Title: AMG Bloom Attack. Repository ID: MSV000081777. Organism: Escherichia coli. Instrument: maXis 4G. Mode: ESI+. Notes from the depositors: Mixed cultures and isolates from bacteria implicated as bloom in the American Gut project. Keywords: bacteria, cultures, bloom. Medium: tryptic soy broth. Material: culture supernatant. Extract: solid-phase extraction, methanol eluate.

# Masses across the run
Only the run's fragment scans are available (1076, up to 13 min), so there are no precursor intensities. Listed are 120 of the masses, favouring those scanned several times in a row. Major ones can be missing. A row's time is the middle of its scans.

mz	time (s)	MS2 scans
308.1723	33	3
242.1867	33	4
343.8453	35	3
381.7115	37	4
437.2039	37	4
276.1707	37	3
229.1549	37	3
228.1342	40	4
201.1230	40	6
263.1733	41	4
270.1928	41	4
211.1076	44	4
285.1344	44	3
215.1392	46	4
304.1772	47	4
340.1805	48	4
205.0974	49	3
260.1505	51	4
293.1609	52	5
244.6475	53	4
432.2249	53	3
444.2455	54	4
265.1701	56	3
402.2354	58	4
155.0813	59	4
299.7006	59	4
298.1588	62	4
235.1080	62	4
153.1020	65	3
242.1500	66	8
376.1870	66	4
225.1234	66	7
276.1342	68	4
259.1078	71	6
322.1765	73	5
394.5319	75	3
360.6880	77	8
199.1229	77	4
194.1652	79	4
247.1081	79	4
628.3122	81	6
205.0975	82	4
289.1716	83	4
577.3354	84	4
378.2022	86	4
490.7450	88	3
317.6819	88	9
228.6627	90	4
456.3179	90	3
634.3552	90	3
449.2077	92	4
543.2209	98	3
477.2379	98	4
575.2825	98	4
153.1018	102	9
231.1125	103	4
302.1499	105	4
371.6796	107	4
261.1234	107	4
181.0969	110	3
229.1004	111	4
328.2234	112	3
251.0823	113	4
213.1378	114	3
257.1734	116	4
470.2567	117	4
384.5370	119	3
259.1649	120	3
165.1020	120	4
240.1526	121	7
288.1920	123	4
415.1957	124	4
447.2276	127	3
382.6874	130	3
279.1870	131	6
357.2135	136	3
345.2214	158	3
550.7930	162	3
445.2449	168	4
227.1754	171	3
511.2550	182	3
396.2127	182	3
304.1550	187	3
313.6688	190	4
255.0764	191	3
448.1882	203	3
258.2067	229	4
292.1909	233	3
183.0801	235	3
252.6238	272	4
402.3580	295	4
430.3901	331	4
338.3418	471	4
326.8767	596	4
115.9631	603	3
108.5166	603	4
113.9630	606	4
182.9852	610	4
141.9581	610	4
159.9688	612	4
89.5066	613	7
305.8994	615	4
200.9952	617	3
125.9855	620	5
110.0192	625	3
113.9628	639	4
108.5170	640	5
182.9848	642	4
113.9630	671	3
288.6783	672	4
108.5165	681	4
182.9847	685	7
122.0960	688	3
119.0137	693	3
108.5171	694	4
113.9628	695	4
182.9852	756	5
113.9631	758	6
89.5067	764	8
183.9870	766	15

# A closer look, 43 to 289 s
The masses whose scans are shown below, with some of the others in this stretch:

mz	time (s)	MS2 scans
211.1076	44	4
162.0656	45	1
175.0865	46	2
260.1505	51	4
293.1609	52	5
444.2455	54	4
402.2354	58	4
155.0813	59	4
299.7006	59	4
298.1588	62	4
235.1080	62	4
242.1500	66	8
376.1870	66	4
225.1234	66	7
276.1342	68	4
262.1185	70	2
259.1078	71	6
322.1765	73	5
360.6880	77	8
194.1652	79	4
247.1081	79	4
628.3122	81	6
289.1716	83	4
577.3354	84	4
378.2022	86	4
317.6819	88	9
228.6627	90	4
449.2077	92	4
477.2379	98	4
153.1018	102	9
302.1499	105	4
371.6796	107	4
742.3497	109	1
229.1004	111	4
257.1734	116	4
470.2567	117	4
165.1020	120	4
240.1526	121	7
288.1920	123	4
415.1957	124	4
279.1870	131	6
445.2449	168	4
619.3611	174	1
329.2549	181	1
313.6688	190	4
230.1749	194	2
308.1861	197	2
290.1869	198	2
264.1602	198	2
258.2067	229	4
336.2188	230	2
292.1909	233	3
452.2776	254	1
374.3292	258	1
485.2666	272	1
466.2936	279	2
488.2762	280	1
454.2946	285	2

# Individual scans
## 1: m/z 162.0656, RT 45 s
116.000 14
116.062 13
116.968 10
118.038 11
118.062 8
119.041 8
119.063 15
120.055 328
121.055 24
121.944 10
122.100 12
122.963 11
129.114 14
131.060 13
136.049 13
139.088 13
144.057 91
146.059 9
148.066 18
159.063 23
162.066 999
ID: Likely formula C8H7N3O ([M+H]+, ion C8H8N3O+).
Peak assignments: 162.066 C8H8N3O+ precursor; 120.055 C6H6N3+

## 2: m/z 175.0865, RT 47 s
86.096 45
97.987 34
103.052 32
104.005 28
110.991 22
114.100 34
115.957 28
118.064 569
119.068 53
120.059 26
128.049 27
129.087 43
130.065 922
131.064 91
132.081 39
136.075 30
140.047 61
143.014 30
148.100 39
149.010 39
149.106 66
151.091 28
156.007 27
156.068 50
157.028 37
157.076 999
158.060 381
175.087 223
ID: Likely formula C10H10N2O ([M+H]+, ion C10H11N2O+).
Peak assignments: 175.087 C10H11N2O+ precursor; 158.060 C10H8NO+; 157.076 C10H9N2+; 130.065 C9H8N+; 118.064 C8H8N+
Ranked candidates for C10H10N2O [M+H]+: 2-amino-1-(1H-indol-3-yl)ethanone, NCC(=O)c1c[nH]c2ccccc12: 0.33; not listed: 0.67

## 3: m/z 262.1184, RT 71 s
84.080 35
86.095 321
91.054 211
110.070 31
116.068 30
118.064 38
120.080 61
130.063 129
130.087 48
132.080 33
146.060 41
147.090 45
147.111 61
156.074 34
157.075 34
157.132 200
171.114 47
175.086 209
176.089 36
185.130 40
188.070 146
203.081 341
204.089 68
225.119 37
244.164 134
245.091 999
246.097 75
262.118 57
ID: Likely formula C13H15N3O3 ([M+H]+, ion C13H16N3O3+).
Peak assignments: 262.118 C13H16N3O3+ precursor; 245.091 C13H13N2O3+; 203.081 C11H11N2O2+; 188.070 C11H10NO2+; 175.086 C10H11N2O+; 147.090 C9H11N2+; 146.060 C9H8NO+; 130.087 C6H12NO2+; 130.063 C9H8N+; 120.080 C8H10N+; 91.054 C7H7+; 86.095 C5H12N+
Ranked candidates for C13H15N3O3 [M+H]+: 2-[(2S,5S)-5-benzyl-3,6-dioxopiperazin-2-yl]acetamide, NC(=O)CC1NC(=O)C(Cc2ccccc2)NC1=O (in silico): 0.21; not listed: 0.79

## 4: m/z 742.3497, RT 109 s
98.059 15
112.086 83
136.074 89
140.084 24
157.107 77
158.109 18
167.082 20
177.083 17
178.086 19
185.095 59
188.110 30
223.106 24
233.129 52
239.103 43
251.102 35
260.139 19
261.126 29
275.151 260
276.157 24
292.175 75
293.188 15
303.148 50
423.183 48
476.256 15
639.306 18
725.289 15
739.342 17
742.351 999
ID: Likely formula C34H47N9O10 ([M+H]+, ion C34H48N9O10+). Likely class: Polypeptides.
Peak assignments: 742.351 C34H48N9O10+ precursor; 233.129 C13H17N2O2+; 185.095 C13H13O+; 178.086 C10H12NO2+; 167.082 C8H11N2O2+; 112.086 C5H10N3+
Ranked candidates for C34H47N9O10 [M+H]+: NC(N)=NCCCC(N)C(=O)NC(Cc1ccc(O)cc1)C(=O)N1CCCC1C(=O)NC(CO)C(=O)NC(Cc1ccc(O)cc1)C(=O)NCC(=O)O: 0.16; not listed: 0.84

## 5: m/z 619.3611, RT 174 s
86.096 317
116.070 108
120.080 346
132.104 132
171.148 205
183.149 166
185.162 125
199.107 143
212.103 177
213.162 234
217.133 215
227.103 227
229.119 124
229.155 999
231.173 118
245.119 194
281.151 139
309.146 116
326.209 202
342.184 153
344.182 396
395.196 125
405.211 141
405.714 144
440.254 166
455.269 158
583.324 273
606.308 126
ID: Small ions: 116.070 C5H10NO2+, 86.096 C5H12N+. Often a marker: 86.096 (leucine or isoleucine immonium); isomers are possible.

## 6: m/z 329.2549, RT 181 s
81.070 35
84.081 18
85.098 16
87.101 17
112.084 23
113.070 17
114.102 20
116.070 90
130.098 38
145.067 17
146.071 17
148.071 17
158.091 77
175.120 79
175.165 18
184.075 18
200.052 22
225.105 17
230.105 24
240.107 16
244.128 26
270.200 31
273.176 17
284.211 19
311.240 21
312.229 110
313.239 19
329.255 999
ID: Likely formula C16H32N4O3 ([M+H]+, ion C16H33N4O3+).
Peak assignments: 329.255 C16H33N4O3+ precursor; 312.229 C16H30N3O3+; 311.240 C16H31N4O2+; 158.091 C6H12N3O2+; 148.071 C4H10N3O3+; 146.071 C8H8N3+; 116.070 C5H10NO2+; 114.102 C5H12N3+; 113.070 C5H9N2O+; 84.081 C5H10N+; 81.070 C6H9+
Ranked candidates for C16H32N4O3 [M+H]+: C10:0 N-Acyl Arginine, CCCCCCCCCC(=O)NC(CCCNC(=N)N)C(=O)O (in silico): 0.11; not listed: 0.89

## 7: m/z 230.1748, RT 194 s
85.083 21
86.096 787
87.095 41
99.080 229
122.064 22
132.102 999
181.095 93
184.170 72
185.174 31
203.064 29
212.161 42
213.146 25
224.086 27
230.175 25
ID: Likely formula C12H23NO3 ([M+H]+, ion C12H24NO3+). Likely class: Carboxylic acids and derivatives.
Peak assignments: 230.175 C12H24NO3+ precursor; 184.170 C11H22NO+; 132.102 C6H14NO2+; 99.080 C6H11O+; 86.096 C5H12N+

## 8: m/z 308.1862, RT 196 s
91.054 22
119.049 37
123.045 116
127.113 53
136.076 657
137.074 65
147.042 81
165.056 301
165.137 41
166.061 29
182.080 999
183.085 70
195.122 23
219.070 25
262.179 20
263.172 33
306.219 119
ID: Level 3: C17H25NO4 | [M+H]+ | Tyr-C8:0 or isomer | CCCCCCCC(=O)NC(Cc1ccc(O)cc1)C(=O)O. Compound class: Organic acids and derivatives > Carboxylic acids and derivatives.
Peak assignments: 262.179 C16H24NO2+; 182.080 C9H12NO3+; 165.056 C9H9O3+; 136.076 C8H10NO+; 123.045 C7H7O2+; 119.049 C8H7O+; 91.054 C7H7+

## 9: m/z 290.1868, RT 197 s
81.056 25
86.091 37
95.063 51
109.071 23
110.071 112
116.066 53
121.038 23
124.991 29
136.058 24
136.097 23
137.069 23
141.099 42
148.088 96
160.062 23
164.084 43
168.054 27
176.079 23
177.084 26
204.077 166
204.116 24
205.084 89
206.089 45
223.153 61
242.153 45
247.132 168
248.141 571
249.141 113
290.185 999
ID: Composition C16H24N3O2+; not identified further.
Peak assignments: 290.185 C16H24N3O2+ precursor; 248.141 C13H18N3O2+; 204.077 C10H10N3O2+; 110.071 C5H8N3+

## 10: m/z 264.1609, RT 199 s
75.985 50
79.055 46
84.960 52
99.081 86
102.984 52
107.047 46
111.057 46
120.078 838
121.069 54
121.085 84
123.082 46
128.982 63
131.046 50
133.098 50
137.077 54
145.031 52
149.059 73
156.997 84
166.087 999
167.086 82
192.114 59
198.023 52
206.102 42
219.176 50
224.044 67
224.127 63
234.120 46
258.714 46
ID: Formula C15H21NO3, ion [M+H]+. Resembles Phe-C6:0 (CCCCCC(=O)NC(Cc1ccccc1)C(=O)O) but not peak for peak; possibly an isomer.
Peak assignments: 167.086 C13H11+; 166.087 C9H12NO2+; 149.059 C9H9O2+; 121.085 C5H13O3+; 99.081 C6H11O+

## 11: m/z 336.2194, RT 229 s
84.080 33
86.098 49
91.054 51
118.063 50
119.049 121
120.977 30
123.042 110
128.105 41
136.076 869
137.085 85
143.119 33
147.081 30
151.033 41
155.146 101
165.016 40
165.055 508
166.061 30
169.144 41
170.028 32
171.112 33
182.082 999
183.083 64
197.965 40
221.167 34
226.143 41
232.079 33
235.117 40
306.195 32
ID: [M+H]+ of C19H29NO4. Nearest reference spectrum C10:0 N-Acyl Tyrosine, C(CCCC)CCCCC(=O)NC(Cc1ccc(O)cc1)C(=O)O; the fit is partial, so an isomer is as likely.
Peak assignments: 182.082 C9H12NO3+; 165.055 C9H9O3+; 136.076 C8H10NO+; 119.049 C8H7O+; 91.054 C7H7+

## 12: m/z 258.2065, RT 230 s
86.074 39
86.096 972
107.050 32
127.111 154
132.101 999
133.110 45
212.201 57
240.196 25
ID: Likely formula C14H27NO3 ([M+H]+, ion C14H28NO3+). Likely class: Carboxylic acids and derivatives.
Peak assignments: 212.201 C13H26NO+; 132.101 C6H14NO2+; 127.111 C8H15O+; 86.096 C5H12N+
Ranked candidates for C14H27NO3 [M+H]+: Leu-C8:0, CCCCCCCC(=O)NC(CC(C)C)C(=O)O: 0.14; 3-methyl-2-(octanoylamino)pentanoic acid, CCCCCCCC(=O)NC(C(=O)O)C(C)CC (in silico): 0.06; not listed: 0.80

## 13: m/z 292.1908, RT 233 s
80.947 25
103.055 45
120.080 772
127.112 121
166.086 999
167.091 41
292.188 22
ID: Formula C17H25NO3, ion [M+H]+. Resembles Phe-C8:0 (CCCCCCCC(=O)NC(Cc1ccccc1)C(=O)O) but not peak for peak; possibly an isomer.
Peak assignments: 292.188 C17H26NO3+ precursor; 166.086 C9H12NO2+; 127.112 C8H15O+; 120.080 C8H10N+; 103.055 C8H7+

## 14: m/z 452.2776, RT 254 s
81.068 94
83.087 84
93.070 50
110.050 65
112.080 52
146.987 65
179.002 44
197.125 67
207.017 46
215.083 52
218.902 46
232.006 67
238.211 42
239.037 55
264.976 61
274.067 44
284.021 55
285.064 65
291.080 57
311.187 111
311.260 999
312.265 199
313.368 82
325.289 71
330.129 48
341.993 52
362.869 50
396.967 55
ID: Lipid: LPE 16:1 (C21H42NO7P, [M+H]+). The chain is known only by its carbons and double bonds.
Peak assignments: 311.260 C19H35O3+; 93.070 C7H9+; 83.087 C6H11+

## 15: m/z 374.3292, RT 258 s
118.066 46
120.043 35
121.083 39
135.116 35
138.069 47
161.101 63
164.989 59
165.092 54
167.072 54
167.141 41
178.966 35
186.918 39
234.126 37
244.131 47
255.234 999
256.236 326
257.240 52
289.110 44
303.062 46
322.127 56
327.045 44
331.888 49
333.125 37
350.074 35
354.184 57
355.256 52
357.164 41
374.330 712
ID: Ranked ion formulas (unconfirmed): C21H44NO4+ 0.16.

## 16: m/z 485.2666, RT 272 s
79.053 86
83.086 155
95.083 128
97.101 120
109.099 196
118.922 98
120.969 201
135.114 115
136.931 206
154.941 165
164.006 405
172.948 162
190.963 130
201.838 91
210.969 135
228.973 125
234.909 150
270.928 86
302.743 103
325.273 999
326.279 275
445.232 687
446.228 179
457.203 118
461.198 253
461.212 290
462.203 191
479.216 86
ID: Small ions: 97.101 C7H13+, 83.086 C6H11+.

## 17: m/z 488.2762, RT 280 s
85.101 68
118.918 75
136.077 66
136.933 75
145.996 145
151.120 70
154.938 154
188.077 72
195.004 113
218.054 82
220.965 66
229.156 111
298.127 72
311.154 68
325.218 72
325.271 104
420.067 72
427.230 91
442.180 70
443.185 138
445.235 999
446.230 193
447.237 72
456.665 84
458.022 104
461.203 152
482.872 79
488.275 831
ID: Likely the lipid LPE 17:1 (C22H44NO7P, [M+Na]+).
Peak assignments: 488.275 C22H44NNaO7P+ precursor; 446.230 C19H38NNaO7P+; 445.235 C20H39NaO7P+; 218.054 C6H14NNaO4P+; 154.938 CO7P+; 145.996 C2H6NNaO3P+; 85.101 C6H13+

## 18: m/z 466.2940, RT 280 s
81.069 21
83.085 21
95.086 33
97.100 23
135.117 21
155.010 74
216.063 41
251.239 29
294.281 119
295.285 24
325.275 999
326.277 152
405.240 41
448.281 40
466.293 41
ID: Appears at about the same time as scan 17, and together they fit one molecule, C22H44NO7P, as [M+Na]+ there and [M+H]+ here. [M+H]+ of LPE 17:1, C22H44NO7P (rule-based lipid annotation).
Peak assignments: 466.293 C22H45NO7P+ precursor; 448.281 C22H43NO6P+; 405.240 C20H38O6P+; 325.275 C20H37O3+; 294.281 C19H36NO+; 155.010 C3H8O5P+

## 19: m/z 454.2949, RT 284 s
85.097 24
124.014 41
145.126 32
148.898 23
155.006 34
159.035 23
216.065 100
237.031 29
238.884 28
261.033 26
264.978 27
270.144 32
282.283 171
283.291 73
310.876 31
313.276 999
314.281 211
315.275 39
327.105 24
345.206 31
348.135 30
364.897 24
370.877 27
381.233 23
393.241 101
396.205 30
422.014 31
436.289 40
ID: [M+H]+ of LPE 16:0, C21H44NO7P (rule-based lipid annotation).
Peak assignments: 393.241 C19H38O6P+; 124.014 C2H7NO3P+

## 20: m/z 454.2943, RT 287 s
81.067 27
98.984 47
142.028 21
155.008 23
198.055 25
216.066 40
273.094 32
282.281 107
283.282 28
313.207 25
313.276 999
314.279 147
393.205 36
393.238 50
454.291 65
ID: lysophosphatidylethanolamine; LPE 16:0; C21H44NO7P; [M+H]+.
Peak assignments: 454.291 C21H45NO7P+ precursor; 393.238 C19H38O6P+; 282.281 C18H36NO+; 98.984 H4O4P+

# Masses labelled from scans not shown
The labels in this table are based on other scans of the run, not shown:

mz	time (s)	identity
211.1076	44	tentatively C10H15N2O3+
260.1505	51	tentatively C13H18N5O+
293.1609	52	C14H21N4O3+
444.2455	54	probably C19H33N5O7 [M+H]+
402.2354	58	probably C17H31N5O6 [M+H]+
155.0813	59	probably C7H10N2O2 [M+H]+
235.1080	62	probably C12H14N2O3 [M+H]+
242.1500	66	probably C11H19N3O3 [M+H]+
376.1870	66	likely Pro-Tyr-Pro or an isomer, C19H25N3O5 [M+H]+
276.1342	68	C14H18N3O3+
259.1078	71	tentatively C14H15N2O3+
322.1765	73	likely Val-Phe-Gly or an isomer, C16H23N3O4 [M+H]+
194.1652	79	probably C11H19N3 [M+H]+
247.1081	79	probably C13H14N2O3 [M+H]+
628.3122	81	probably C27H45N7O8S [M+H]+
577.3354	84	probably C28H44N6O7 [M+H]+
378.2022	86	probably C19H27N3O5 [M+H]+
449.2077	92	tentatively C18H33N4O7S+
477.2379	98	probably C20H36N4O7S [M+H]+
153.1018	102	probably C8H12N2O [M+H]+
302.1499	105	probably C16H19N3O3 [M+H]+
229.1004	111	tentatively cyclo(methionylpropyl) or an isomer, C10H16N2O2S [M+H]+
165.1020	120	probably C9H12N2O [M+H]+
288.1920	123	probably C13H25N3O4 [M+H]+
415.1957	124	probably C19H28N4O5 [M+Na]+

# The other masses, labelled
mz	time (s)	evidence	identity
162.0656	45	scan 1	probably C8H7N3O [M+H]+
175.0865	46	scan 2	probably C10H10N2O [M+H]+
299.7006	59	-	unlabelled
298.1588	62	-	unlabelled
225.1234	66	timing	probably [M+H-NH3]+ of the molecule that gives 242.1500 (C11H19N3O3)
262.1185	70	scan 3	probably C13H15N3O3 [M+H]+
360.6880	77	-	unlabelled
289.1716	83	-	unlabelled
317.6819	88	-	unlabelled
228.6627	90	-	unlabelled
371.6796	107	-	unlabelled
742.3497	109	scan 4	probably C34H47N9O10 [M+H]+
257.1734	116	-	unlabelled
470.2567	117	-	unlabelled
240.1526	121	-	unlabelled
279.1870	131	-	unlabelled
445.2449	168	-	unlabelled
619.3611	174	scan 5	unlabelled
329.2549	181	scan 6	probably C16H32N4O3 [M+H]+
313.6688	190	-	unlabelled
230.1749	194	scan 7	probably C12H23NO3 [M+H]+
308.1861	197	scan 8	tentatively Tyr-C8:0 or an isomer, C17H25NO4 [M+H]+
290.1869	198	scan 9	C16H24N3O2+
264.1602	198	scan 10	tentatively Phe-C6:0 or an isomer, C15H21NO3 [M+H]+
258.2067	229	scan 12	probably C14H27NO3 [M+H]+
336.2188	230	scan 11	tentatively C10:0 N-Acyl Tyrosine or an isomer, C19H29NO4 [M+H]+
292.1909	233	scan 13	tentatively Phe-C8:0 or an isomer, C17H25NO3 [M+H]+
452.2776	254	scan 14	LPE 16:1, C21H42NO7P [M+H]+
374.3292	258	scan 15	unlabelled
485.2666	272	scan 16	unlabelled
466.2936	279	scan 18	LPE 17:1, C22H44NO7P [M+H]+
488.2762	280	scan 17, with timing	probably [M+Na]+ of the molecule that gives 466.2936 (LPE 17:1)
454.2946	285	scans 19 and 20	LPE 16:0, C21H44NO7P [M+H]+

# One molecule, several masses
- At 66 s, 2 masses probably come from one molecule, C11H19N3O3: 242.1500 [M+H]+ and 225.1234 [M+H-NH3]+.
- At 279 s, 2 masses probably come from one molecule, LPE 17:1 (C22H44NO7P): 466.2936 [M+H]+ and 488.2762 [M+Na]+.